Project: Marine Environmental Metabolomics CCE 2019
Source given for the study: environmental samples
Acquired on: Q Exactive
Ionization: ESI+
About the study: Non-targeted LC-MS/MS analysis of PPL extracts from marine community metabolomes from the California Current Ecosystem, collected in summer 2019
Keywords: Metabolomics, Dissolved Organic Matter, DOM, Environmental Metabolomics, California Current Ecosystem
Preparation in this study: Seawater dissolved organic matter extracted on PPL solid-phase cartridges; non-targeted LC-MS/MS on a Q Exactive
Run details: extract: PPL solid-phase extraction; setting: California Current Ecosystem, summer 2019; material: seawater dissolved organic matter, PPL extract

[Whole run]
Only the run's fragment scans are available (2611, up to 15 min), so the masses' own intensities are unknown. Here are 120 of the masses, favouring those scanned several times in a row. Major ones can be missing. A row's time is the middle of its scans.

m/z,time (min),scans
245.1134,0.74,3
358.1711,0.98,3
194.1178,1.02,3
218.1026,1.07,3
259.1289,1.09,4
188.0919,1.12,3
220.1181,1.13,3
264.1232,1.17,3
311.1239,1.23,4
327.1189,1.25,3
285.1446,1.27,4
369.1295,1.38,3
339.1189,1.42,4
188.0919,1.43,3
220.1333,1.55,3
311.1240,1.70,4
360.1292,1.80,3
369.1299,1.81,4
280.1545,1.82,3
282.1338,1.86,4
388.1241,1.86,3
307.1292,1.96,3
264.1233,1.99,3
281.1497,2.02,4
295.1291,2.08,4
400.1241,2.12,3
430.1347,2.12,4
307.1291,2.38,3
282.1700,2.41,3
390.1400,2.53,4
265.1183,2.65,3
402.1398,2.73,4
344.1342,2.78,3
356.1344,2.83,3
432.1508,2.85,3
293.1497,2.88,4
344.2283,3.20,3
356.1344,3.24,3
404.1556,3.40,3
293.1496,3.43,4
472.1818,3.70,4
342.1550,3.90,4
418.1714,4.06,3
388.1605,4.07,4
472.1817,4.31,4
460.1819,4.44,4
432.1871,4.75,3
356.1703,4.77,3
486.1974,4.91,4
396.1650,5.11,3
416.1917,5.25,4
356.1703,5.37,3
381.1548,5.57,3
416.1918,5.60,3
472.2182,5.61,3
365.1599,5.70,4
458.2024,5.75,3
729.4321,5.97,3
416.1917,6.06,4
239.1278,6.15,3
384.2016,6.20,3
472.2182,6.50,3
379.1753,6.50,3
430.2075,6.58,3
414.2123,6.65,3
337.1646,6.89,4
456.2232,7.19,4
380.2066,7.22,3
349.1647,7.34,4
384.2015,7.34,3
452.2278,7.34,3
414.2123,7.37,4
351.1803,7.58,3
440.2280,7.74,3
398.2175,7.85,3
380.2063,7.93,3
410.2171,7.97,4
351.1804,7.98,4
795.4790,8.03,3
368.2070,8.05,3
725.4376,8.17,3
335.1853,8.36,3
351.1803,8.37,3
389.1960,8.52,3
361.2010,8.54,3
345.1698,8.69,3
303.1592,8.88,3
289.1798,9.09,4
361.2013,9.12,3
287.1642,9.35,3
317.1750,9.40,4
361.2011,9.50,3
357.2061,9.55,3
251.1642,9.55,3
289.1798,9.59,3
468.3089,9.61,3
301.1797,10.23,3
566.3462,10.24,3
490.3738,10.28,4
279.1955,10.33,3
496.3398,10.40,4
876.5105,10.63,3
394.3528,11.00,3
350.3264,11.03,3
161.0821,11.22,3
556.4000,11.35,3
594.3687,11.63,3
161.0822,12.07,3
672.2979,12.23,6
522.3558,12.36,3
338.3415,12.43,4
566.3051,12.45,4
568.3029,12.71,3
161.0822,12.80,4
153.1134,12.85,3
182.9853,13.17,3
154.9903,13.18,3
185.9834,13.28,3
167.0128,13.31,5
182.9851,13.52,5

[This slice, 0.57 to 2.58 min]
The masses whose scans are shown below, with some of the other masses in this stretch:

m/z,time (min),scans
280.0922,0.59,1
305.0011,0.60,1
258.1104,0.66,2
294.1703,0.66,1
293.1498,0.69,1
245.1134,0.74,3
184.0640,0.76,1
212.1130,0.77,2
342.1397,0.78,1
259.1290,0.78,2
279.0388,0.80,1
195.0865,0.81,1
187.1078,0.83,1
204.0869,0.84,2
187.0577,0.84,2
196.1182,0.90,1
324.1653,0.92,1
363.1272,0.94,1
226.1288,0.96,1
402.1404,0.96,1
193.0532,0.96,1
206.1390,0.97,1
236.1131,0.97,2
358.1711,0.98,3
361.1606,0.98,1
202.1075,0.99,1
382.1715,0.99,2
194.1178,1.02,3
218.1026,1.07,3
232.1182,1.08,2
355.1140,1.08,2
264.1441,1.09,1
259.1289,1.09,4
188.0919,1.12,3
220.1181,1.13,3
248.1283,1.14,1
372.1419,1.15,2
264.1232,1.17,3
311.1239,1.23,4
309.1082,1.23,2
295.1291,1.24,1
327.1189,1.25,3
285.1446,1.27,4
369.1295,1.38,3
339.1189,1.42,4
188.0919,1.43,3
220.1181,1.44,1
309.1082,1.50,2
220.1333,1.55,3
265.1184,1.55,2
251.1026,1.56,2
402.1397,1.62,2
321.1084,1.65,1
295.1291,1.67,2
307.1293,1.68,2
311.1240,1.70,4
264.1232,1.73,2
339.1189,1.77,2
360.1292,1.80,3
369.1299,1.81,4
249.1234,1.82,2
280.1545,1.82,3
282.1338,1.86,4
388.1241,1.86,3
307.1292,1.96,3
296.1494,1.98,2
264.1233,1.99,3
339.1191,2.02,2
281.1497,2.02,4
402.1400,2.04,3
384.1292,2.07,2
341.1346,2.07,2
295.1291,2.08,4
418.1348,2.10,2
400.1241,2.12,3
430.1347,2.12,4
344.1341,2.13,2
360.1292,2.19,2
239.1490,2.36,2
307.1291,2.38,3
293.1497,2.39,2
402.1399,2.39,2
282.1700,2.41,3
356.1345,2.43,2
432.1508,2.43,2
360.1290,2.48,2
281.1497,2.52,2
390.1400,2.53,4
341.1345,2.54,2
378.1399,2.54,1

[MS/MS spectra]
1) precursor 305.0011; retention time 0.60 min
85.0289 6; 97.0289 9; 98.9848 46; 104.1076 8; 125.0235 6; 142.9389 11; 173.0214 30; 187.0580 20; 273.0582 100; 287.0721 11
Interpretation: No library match. No confident formula. Low-mass fragments fit 125.0235 C6H5O3+, 104.1076 C5H14NO+, 97.0289 C5H5O2+, 85.0289 C4H5O2+.

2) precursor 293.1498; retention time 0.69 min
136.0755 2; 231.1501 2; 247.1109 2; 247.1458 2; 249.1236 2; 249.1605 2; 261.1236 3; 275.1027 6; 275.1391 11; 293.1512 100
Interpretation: Composition C15H21N2O4+; not identified further.
Peaks:
136.0755 = C8H10NO+
231.1501 = C14H19N2O+
247.1458 = C14H19N2O2+
249.1236 = C13H17N2O3+
249.1605 = C14H21N2O2+
261.1236 = C14H17N2O3+
275.1391 = C15H19N2O3+
293.1512 = C15H21N2O4+ precursor

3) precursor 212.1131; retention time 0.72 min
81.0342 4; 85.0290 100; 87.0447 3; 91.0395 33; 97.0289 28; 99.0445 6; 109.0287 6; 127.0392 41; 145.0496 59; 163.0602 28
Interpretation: [M+NH4]+ of C7H14O6; a weak lead is Methyl beta-galactoside, COC1OC(CO)C(O)C(O)C1O or something close to it. Class: Organooxygen compounds.
Peaks:
85.0290 = C4H5O2+
91.0395 = C3H7O3+
97.0289 = C5H5O2+
99.0445 = C5H7O2+
109.0287 = C6H5O2+
127.0392 = C6H7O3+
145.0496 = C6H9O4+
163.0602 = C6H11O5+

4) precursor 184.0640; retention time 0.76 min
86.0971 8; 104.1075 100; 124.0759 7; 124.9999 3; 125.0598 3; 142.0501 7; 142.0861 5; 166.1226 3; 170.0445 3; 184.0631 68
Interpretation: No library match. Tentative formulas, best first: C5H14NO4S+ 0.20. Neutral losses: SO3 to 104.1075. Low-mass fragments fit 104.1075 C5H14NO+, 86.0971 C5H12N+.

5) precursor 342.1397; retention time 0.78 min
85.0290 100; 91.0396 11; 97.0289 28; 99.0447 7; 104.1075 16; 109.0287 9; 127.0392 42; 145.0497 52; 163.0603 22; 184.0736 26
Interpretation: Ion C12H24NO10+, likely [M+NH4]+ of C12H20O10; structure open.
Peaks:
85.0290 = C4H5O2+
91.0396 = C3H7O3+
97.0289 = C5H5O2+
99.0447 = C5H7O2+
109.0287 = C6H5O2+
127.0392 = C6H7O3+
145.0497 = C6H9O4+
163.0603 = C6H11O5+

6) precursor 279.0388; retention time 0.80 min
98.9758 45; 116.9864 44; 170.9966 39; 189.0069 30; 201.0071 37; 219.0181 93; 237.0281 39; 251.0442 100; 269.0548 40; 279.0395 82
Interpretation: Reads as calcium adduct ion (CaC8H15O8+).

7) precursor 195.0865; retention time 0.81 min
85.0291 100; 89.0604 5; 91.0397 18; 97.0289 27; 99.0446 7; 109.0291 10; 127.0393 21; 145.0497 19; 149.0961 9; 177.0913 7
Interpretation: Elutes with scan 3, and together they fit one molecule, C7H14O6, as [M+NH4]+ there and [M+H]+ here. So this ion is probably C7H15O6+.
Peaks:
85.0291 = C4H5O2+
89.0604 = C4H9O2+
91.0397 = C3H7O3+
97.0289 = C5H5O2+
99.0446 = C5H7O2+
109.0291 = C6H5O2+
127.0393 = C6H7O3+
145.0497 = C6H9O4+
Possible structures for C7H14O6 [M+H]+ (probability):
Methyl beta-galactoside, COC1OC(CO)C(O)C(O)C1O (0.43)
2-(hydroxymethyl)-5-methoxyoxane-3,4,5-triol, COC1(O)COC(CO)C(O)C1O (0.04)
something else (0.53)

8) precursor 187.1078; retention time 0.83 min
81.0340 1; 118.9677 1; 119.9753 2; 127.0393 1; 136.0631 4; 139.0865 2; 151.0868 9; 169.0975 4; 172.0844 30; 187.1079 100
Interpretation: Composition C8H15N2O3+; not identified further. Possibly formed in the source.
Peaks:
127.0393 = C6H7O3+
136.0631 = C7H8N2O+•
139.0865 = C7H11N2O+
151.0868 = C8H11N2O+
169.0975 = C8H13N2O2+
187.1079 = C8H15N2O3+ precursor

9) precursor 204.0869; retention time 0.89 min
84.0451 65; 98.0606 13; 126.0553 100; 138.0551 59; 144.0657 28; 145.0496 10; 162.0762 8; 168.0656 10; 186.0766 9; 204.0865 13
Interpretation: Composition C8H14NO5+; not identified further. Possibly formed in the source.
Peaks:
84.0451 = C4H6NO+
98.0606 = C5H8NO+
126.0553 = C6H8NO2+
138.0551 = C7H8NO2+
144.0657 = C6H10NO3+
145.0496 = C6H9O4+
162.0762 = C6H12NO4+
168.0656 = C8H10NO3+
186.0766 = C8H12NO4+
204.0865 = C8H14NO5+ precursor

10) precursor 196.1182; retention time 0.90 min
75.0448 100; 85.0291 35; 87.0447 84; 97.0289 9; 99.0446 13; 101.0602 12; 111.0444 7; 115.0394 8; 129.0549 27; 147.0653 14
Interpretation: Ion C7H18NO5+, likely [M+NH4]+ of C7H14O5; structure open. Class: Organooxygen compounds.
Peaks:
75.0448 = C3H7O2+
85.0291 = C4H5O2+
87.0447 = C4H7O2+
97.0289 = C5H5O2+
99.0446 = C5H7O2+
101.0602 = C5H9O2+
111.0444 = C6H7O2+
115.0394 = C5H7O3+
129.0549 = C6H9O3+
147.0653 = C6H11O4+
Possible structures for C7H14O5 [M+NH4]+ (probability):
2-(dimethoxymethyl)oxolane-3,4-diol, COC(OC)C1OCC(O)C1O (0.04)
5-(hydroxymethyl)-2,4-dimethoxyoxolan-3-ol, COC1OC(CO)C(OC)C1O (0.03)
2-(hydroxymethyl)-4,5-dimethoxyoxolan-3-ol, COC1OC(CO)C(O)C1OC (0.03)
something else (0.90)

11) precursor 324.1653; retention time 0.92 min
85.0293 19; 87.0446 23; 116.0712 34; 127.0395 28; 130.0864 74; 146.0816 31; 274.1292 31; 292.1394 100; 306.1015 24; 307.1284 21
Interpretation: Composition C13H26NO8+; not identified further. Class: Organooxygen compounds.
Peaks:
85.0293 = C4H5O2+
87.0446 = C4H7O2+
116.0712 = C5H10NO2+
127.0395 = C6H7O3+
130.0864 = C6H12NO2+
146.0816 = C6H12NO3+
274.1292 = C12H20NO6+
292.1394 = C12H22NO7+

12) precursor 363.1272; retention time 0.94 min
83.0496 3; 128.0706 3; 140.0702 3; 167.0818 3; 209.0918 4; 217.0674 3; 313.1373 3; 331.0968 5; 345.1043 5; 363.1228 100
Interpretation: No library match. No confident formula. Low-mass fragments fit 167.0818 C8H11N2O2+, 83.0496 C5H7O+.

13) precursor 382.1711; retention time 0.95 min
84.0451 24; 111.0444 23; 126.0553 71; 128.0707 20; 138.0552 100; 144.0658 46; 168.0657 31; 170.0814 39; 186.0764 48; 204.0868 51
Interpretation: Ion C15H28NO10+, likely [M+H]+ of C15H27NO10; structure open.
Peaks:
84.0451 = C4H6NO+
111.0444 = C6H7O2+
126.0553 = C6H8NO2+
128.0707 = C6H10NO2+
138.0552 = C7H8NO2+
144.0658 = C6H10NO3+
168.0657 = C8H10NO3+
170.0814 = C8H12NO3+
186.0764 = C8H12NO4+
204.0868 = C8H14NO5+

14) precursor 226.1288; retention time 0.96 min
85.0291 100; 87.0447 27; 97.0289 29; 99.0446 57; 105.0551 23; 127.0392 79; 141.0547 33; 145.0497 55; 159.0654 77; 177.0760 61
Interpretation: Ion C8H20NO6+, likely [M+NH4]+ of C8H16O6; structure open.
Peaks:
85.0291 = C4H5O2+
87.0447 = C4H7O2+
97.0289 = C5H5O2+
99.0446 = C5H7O2+
105.0551 = C4H9O3+
127.0392 = C6H7O3+
141.0547 = C7H9O3+
145.0497 = C6H9O4+
159.0654 = C7H11O4+
177.0760 = C7H13O5+

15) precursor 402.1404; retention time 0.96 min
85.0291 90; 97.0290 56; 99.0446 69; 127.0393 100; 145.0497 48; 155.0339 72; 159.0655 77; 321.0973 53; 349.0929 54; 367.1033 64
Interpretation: Ion C17H24NO10+, likely [M+NH4]+ of C17H20O10; structure open.
Peaks:
85.0291 = C4H5O2+
97.0290 = C5H5O2+
99.0446 = C5H7O2+
127.0393 = C6H7O3+
145.0497 = C6H9O4+
155.0339 = C7H7O4+
159.0655 = C7H11O4+
321.0973 = C16H17O7+
349.0929 = C17H17O8+
367.1033 = C17H19O9+

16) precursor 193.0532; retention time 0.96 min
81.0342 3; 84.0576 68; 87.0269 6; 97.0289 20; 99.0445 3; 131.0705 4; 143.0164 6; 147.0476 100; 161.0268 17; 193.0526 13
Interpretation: Ion C7H13O4S+, likely [M+H]+ of C7H12O4S; structure open.
Peaks:
87.0269 = C4H7S+
97.0289 = C5H5O2+
143.0164 = C6H7O2S+
147.0476 = C6H11O2S+
161.0268 = C6H9O3S+
193.0526 = C7H13O4S+ precursor

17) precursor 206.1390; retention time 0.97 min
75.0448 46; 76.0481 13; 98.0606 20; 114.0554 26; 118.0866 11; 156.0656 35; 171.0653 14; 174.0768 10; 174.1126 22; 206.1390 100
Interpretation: Composition C9H20NO4+; not identified further.
Peaks:
75.0448 = C3H7O2+
98.0606 = C5H8NO+
118.0866 = C5H12NO2+
174.1126 = C8H16NO3+
206.1390 = C9H20NO4+ precursor

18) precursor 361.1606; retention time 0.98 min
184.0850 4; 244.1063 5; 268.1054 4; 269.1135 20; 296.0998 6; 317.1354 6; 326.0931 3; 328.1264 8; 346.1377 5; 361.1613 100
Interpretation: Ion C15H25N2O8+, likely [M+H]+ of C15H24N2O8; structure open. Class: Carboxylic acids and derivatives.
Peaks:
184.0850 = C8H12N2O3+•
244.1063 = C10H16N2O5+•
268.1054 = C12H16N2O5+•
269.1135 = C12H17N2O5+
317.1354 = C13H21N2O7+
346.1377 = C14H22N2O8+•
361.1613 = C15H25N2O8+ precursor
Possible structures for C15H24N2O8 [M+H]+ (probability):
COC1=C(NC(C(=O)O)C(C)O)CC(O)(CO)CC1=NC=C(O)CO (in silico) (0.06)
COC1=C(NCC(C)=O)CC(O)(CO)C(O)C1=NC(C(=O)O)C(C)O (0.04)
something else (0.90)

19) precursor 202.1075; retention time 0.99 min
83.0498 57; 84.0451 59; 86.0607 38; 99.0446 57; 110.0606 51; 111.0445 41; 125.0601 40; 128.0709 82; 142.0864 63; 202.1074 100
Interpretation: Composition C9H16NO4+; not identified further.
Peaks:
83.0498 = C5H7O+
84.0451 = C4H6NO+
86.0607 = C4H8NO+
99.0446 = C5H7O2+
110.0606 = C6H8NO+
111.0445 = C6H7O2+
125.0601 = C7H9O2+
128.0709 = C6H10NO2+
142.0864 = C7H12NO2+
202.1074 = C9H16NO4+ precursor

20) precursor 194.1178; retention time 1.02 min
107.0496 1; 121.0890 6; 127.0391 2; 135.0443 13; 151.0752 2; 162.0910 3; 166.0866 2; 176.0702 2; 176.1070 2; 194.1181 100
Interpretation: Composition C11H16NO2+; not identified further.
Peaks:
107.0496 = C7H7O+
121.0890 = C8H11N+•
135.0443 = C8H7O2+
151.0752 = C9H11O2+
166.0866 = C9H12NO2+
176.1070 = C11H14NO+
194.1181 = C11H16NO2+ precursor

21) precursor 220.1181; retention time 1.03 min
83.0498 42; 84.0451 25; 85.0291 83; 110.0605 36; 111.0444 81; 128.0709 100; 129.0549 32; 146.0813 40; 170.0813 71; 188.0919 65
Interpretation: Ion C9H18NO5+, likely [M+H]+ of C9H17NO5; structure open. Class: Organooxygen compounds.
Peaks:
83.0498 = C5H7O+
84.0451 = C4H6NO+
85.0291 = C4H5O2+
110.0605 = C6H8NO+
111.0444 = C6H7O2+
128.0709 = C6H10NO2+
129.0549 = C6H9O3+
146.0813 = C6H12NO3+
170.0813 = C8H12NO3+
188.0919 = C8H14NO4+

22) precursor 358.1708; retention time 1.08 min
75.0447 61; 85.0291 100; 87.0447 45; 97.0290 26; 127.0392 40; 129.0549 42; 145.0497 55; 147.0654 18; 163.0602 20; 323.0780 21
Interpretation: Ion C13H28NO10+, likely [M+NH4]+ of C13H24O10; structure open. Class: Organooxygen compounds.
Peaks:
75.0447 = C3H7O2+
85.0291 = C4H5O2+
87.0447 = C4H7O2+
97.0290 = C5H5O2+
127.0392 = C6H7O3+
129.0549 = C6H9O3+
145.0497 = C6H9O4+
147.0654 = C6H11O4+
163.0602 = C6H11O5+

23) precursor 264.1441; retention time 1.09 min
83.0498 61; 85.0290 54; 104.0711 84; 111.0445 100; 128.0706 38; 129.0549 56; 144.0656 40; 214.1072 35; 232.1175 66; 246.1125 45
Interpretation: Ion C11H22NO6+, likely [M+H]+ of C11H21NO6; structure open. Class: Organooxygen compounds.
Peaks:
83.0498 = C5H7O+
85.0290 = C4H5O2+
104.0711 = C4H10NO2+
111.0445 = C6H7O2+
128.0706 = C6H10NO2+
129.0549 = C6H9O3+
144.0656 = C6H10NO3+

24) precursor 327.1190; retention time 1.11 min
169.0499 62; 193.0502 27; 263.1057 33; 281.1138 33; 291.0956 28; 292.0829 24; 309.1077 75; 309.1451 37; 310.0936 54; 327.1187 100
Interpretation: Ion C14H19N2O7+, likely [M+H]+ of C14H18N2O7; structure open.
Peaks:
169.0499 = C8H9O4+
193.0502 = C10H9O4+
281.1138 = C13H17N2O5+
292.0829 = C14H14NO6+
310.0936 = C14H16NO7+
327.1187 = C14H19N2O7+ precursor
Possible structures for C14H18N2O7 [M+H]+ (probability):
NC(=O)CCC(NC(Cc1ccc(O)c(O)c1)C(=O)O)C(=O)O (in silico) (0.19)
Humilixanthin, O=C(O)C1=CC(=CC=NC(CCCO)C(=O)O)CC(C(=O)O)N1 (0.04)
something else (0.77)

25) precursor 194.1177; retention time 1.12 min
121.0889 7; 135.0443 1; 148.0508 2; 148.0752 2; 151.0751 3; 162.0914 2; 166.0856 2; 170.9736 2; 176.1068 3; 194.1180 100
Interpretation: Composition C11H16NO2+; not identified further. This scan alone may not settle the call.
Peaks:
121.0889 = C8H11N+•
135.0443 = C8H7O2+
151.0751 = C9H11O2+
162.0914 = C10H12NO+
176.1068 = C11H14NO+
194.1180 = C11H16NO2+ precursor

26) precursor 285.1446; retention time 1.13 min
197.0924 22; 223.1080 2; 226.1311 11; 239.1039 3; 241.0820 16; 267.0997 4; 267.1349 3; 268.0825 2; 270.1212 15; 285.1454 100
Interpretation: Ion C13H21N2O5+, likely [M+H]+ of C13H20N2O5; structure open. Class: Carboxylic acids and derivatives.
Peaks:
197.0924 = C9H13N2O3+
223.1080 = C11H15N2O3+
226.1311 = C11H18N2O3+•
239.1039 = C11H15N2O4+
241.0820 = C10H13N2O5+
267.1349 = C13H19N2O4+
270.1212 = C12H18N2O5+•
285.1454 = C13H21N2O5+ precursor
Possible structures for C13H20N2O5 [M+H]+ (probability):
Palythene, CC=CNC1=C(OC)C(=NCC(=O)O)CC(O)(CO)C1 (0.46)
something else (0.54)

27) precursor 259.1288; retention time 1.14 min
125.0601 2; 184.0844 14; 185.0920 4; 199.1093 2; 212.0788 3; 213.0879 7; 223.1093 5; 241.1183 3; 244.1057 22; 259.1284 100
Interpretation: Ion C11H19N2O5+, likely [M+H]+ of C11H18N2O5; structure open.
Peaks:
125.0601 = C7H9O2+
184.0844 = C8H12N2O3+•
185.0920 = C8H13N2O3+
199.1093 = C9H15N2O3+
213.0879 = C9H13N2O4+
223.1093 = C11H15N2O3+
241.1183 = C11H17N2O4+
244.1057 = C10H16N2O5+•
259.1284 = C11H19N2O5+ precursor

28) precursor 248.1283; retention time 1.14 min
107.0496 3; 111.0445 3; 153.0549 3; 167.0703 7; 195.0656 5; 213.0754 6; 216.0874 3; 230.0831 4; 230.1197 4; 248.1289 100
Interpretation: Composition C14H18NO3+; not identified further.
Peaks:
107.0496 = C7H7O+
111.0445 = C6H7O2+
153.0549 = C8H9O3+
167.0703 = C9H11O3+
248.1289 = C14H18NO3+ precursor

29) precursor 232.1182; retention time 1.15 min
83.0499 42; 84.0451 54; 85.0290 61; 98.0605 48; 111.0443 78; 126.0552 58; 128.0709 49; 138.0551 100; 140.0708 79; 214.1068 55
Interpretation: Composition C10H18NO5+; not identified further.
Peaks:
83.0499 = C5H7O+
84.0451 = C4H6NO+
85.0290 = C4H5O2+
98.0605 = C5H8NO+
111.0443 = C6H7O2+
126.0552 = C6H8NO2+
128.0709 = C6H10NO2+
138.0551 = C7H8NO2+
140.0708 = C7H10NO2+

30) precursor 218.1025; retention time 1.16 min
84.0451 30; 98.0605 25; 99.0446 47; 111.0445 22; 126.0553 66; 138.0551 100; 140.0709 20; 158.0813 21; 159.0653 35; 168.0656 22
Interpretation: Composition C9H16NO5+; not identified further.
Peaks:
84.0451 = C4H6NO+
98.0605 = C5H8NO+
99.0446 = C5H7O2+
111.0445 = C6H7O2+
126.0553 = C6H8NO2+
138.0551 = C7H8NO2+
140.0709 = C7H10NO2+
158.0813 = C7H12NO3+
159.0653 = C7H11O4+
168.0656 = C8H10NO3+

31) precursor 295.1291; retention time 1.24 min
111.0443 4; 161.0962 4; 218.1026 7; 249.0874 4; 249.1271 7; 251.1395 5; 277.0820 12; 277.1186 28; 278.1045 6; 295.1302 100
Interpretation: Composition C14H19N2O5+; not identified further.
Peaks:
111.0443 = C6H7O2+
161.0962 = C11H13O+
218.1026 = C9H16NO5+
249.0874 = C12H13N2O4+
251.1395 = C13H19N2O3+
277.1186 = C14H17N2O4+
295.1302 = C14H19N2O5+ precursor

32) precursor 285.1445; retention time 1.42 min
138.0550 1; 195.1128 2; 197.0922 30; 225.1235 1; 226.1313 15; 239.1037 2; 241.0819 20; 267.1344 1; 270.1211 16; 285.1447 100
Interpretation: C13H20N2O5, seen as [M+H]+; assigned to Palythene, CC=CNC1=C(OC)C(=NCC(=O)O)CC(O)(CO)C1. Class: Carboxylic acids and derivatives.
Peaks:
138.0550 = C7H8NO2+
195.1128 = C10H15N2O2+
197.0922 = C9H13N2O3+
226.1313 = C11H18N2O3+•
239.1037 = C11H15N2O4+
241.0819 = C10H13N2O5+
267.1344 = C13H19N2O4+
270.1211 = C12H18N2O5+•
285.1447 = C13H21N2O5+ precursor
Possible structures for C13H20N2O5 [M+H]+ (probability):
Palythene, CC=CNC1=C(OC)C(=NCC(=O)O)CC(O)(CO)C1 (0.98)
something else (0.02)

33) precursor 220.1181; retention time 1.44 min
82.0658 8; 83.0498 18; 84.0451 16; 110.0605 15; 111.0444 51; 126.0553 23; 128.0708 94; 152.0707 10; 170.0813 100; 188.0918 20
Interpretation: Ion C9H18NO5+, likely [M+H]+ of C9H17NO5; structure open. Class: Organooxygen compounds.
Peaks:
82.0658 = C5H8N+
83.0498 = C5H7O+
84.0451 = C4H6NO+
110.0605 = C6H8NO+
111.0444 = C6H7O2+
126.0553 = C6H8NO2+
128.0708 = C6H10NO2+
152.0707 = C8H10NO2+
170.0813 = C8H12NO3+
188.0918 = C8H14NO4+

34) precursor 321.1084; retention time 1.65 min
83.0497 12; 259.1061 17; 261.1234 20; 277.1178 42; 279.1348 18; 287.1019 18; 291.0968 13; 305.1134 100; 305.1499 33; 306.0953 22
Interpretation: Tentative composition C15H17N2O6+. This ion alone may not settle the call.

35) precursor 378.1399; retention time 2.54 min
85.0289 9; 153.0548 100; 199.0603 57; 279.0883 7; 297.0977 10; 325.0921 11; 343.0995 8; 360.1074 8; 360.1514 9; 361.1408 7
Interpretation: Tentative composition C15H24NO10+.
Peaks:
85.0289 = C4H5O2+
153.0548 = C8H9O3+
199.0603 = C9H11O5+
279.0883 = C14H15O6+
297.0977 = C14H17O7+
325.0921 = C15H17O8+

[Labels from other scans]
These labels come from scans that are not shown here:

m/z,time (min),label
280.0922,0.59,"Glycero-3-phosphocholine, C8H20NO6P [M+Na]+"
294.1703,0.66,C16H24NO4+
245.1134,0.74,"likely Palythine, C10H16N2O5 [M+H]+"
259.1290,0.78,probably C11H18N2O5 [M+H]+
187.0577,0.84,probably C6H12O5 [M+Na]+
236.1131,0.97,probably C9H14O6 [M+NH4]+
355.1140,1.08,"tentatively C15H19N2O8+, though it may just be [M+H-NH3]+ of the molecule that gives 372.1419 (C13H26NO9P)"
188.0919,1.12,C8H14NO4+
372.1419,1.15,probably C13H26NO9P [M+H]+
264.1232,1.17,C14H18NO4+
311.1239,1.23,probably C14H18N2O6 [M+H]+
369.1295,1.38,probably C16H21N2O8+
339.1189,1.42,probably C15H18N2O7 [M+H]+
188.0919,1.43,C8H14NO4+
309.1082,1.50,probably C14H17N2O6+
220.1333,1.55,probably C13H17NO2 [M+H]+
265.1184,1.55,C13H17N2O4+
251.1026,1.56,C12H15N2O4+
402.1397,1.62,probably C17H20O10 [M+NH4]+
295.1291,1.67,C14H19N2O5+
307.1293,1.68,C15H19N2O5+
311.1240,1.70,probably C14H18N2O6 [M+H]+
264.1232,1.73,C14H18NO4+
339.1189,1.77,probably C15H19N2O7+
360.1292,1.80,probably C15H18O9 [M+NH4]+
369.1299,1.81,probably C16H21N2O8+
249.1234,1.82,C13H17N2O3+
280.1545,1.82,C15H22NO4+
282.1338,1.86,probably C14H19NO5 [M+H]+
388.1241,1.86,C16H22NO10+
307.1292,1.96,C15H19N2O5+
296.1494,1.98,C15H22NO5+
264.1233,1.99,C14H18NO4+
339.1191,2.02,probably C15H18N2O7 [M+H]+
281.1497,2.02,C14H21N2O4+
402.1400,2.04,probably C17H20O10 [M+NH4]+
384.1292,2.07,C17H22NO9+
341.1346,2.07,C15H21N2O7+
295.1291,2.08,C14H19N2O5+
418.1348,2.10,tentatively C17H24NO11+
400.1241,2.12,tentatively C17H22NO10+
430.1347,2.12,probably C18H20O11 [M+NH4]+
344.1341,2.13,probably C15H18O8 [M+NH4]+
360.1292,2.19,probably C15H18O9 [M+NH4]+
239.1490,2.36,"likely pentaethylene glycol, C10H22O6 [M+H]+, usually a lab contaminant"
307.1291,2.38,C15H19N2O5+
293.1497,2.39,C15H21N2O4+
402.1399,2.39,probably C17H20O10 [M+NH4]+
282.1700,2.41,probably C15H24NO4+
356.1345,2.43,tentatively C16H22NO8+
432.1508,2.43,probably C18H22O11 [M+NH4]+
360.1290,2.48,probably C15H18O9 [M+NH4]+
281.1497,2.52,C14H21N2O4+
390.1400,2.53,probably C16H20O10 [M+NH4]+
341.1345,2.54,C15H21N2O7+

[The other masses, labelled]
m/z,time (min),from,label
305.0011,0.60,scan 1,unknown
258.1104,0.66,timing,probably [M+H]+ of the molecule that gives 280.0922 (Glycero-3-phosphocholine)
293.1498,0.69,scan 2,C15H21N2O4+
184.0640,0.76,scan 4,unknown
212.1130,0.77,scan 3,"tentatively Methyl beta-galactoside or an isomer, C7H14O6 [M+NH4]+"
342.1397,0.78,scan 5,probably C12H20O10 [M+NH4]+
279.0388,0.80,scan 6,probably a calcium adduct ion
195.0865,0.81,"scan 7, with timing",probably [M+H]+ of the molecule that gives 212.1130 (tentatively Methyl beta-galactoside or an isomer)
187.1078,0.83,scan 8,probably C8H15N2O3+
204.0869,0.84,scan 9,C8H14NO5+
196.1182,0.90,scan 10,probably C7H14O5 [M+NH4]+
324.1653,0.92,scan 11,C13H26NO8+
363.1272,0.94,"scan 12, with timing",probably [M+Na]+ of the molecule that gives 358.1711 (C13H24O10)
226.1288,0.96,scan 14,probably C8H16O6 [M+NH4]+
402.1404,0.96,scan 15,probably C17H20O10 [M+NH4]+
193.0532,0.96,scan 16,probably C7H12O4S [M+H]+
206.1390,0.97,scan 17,C9H20NO4+
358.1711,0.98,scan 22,probably C13H24O10 [M+NH4]+
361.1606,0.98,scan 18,probably C15H24N2O8 [M+H]+
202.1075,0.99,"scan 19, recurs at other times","C9H16NO4+ (perhaps background, or a peak's tail)"
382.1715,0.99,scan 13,probably C15H27NO10 [M+H]+
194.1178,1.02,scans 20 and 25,C11H16NO2+
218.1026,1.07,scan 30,C9H16NO5+
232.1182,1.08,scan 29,C10H18NO5+
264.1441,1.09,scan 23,probably C11H21NO6 [M+H]+
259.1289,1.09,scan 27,probably C11H18N2O5 [M+H]+
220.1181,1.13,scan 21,probably C9H17NO5 [M+H]+
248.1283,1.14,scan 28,C14H18NO3+
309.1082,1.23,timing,probably [M+H-H2O]+ of the molecule that gives 327.1189 (C14H18N2O7)
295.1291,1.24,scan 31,C14H19N2O5+
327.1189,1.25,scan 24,probably C14H18N2O7 [M+H]+
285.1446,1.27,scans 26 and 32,"Palythene, C13H20N2O5 [M+H]+"
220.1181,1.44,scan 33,probably C9H17NO5 [M+H]+
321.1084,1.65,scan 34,tentatively C15H17N2O6+
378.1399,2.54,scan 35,tentatively C15H24NO10+

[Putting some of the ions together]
- At 0.59 min, 2 masses probably come from one molecule, Glycero-3-phosphocholine (C8H20NO6P): 280.0922 [M+Na]+ and 258.1104 [M+H]+.
- At 0.77 min, 2 masses probably come from one molecule, tentatively Methyl beta-galactoside or an isomer (C7H14O6): 212.1130 [M+NH4]+ and 195.0865 [M+H]+.
- At 0.98 min, 2 masses probably come from one molecule, C13H24O10: 358.1711 [M+NH4]+ and 363.1272 [M+Na]+.
- At 1.25 min, 2 masses probably come from one molecule, C14H18N2O7: 327.1189 [M+H]+ and 309.1082 [M+H-H2O]+.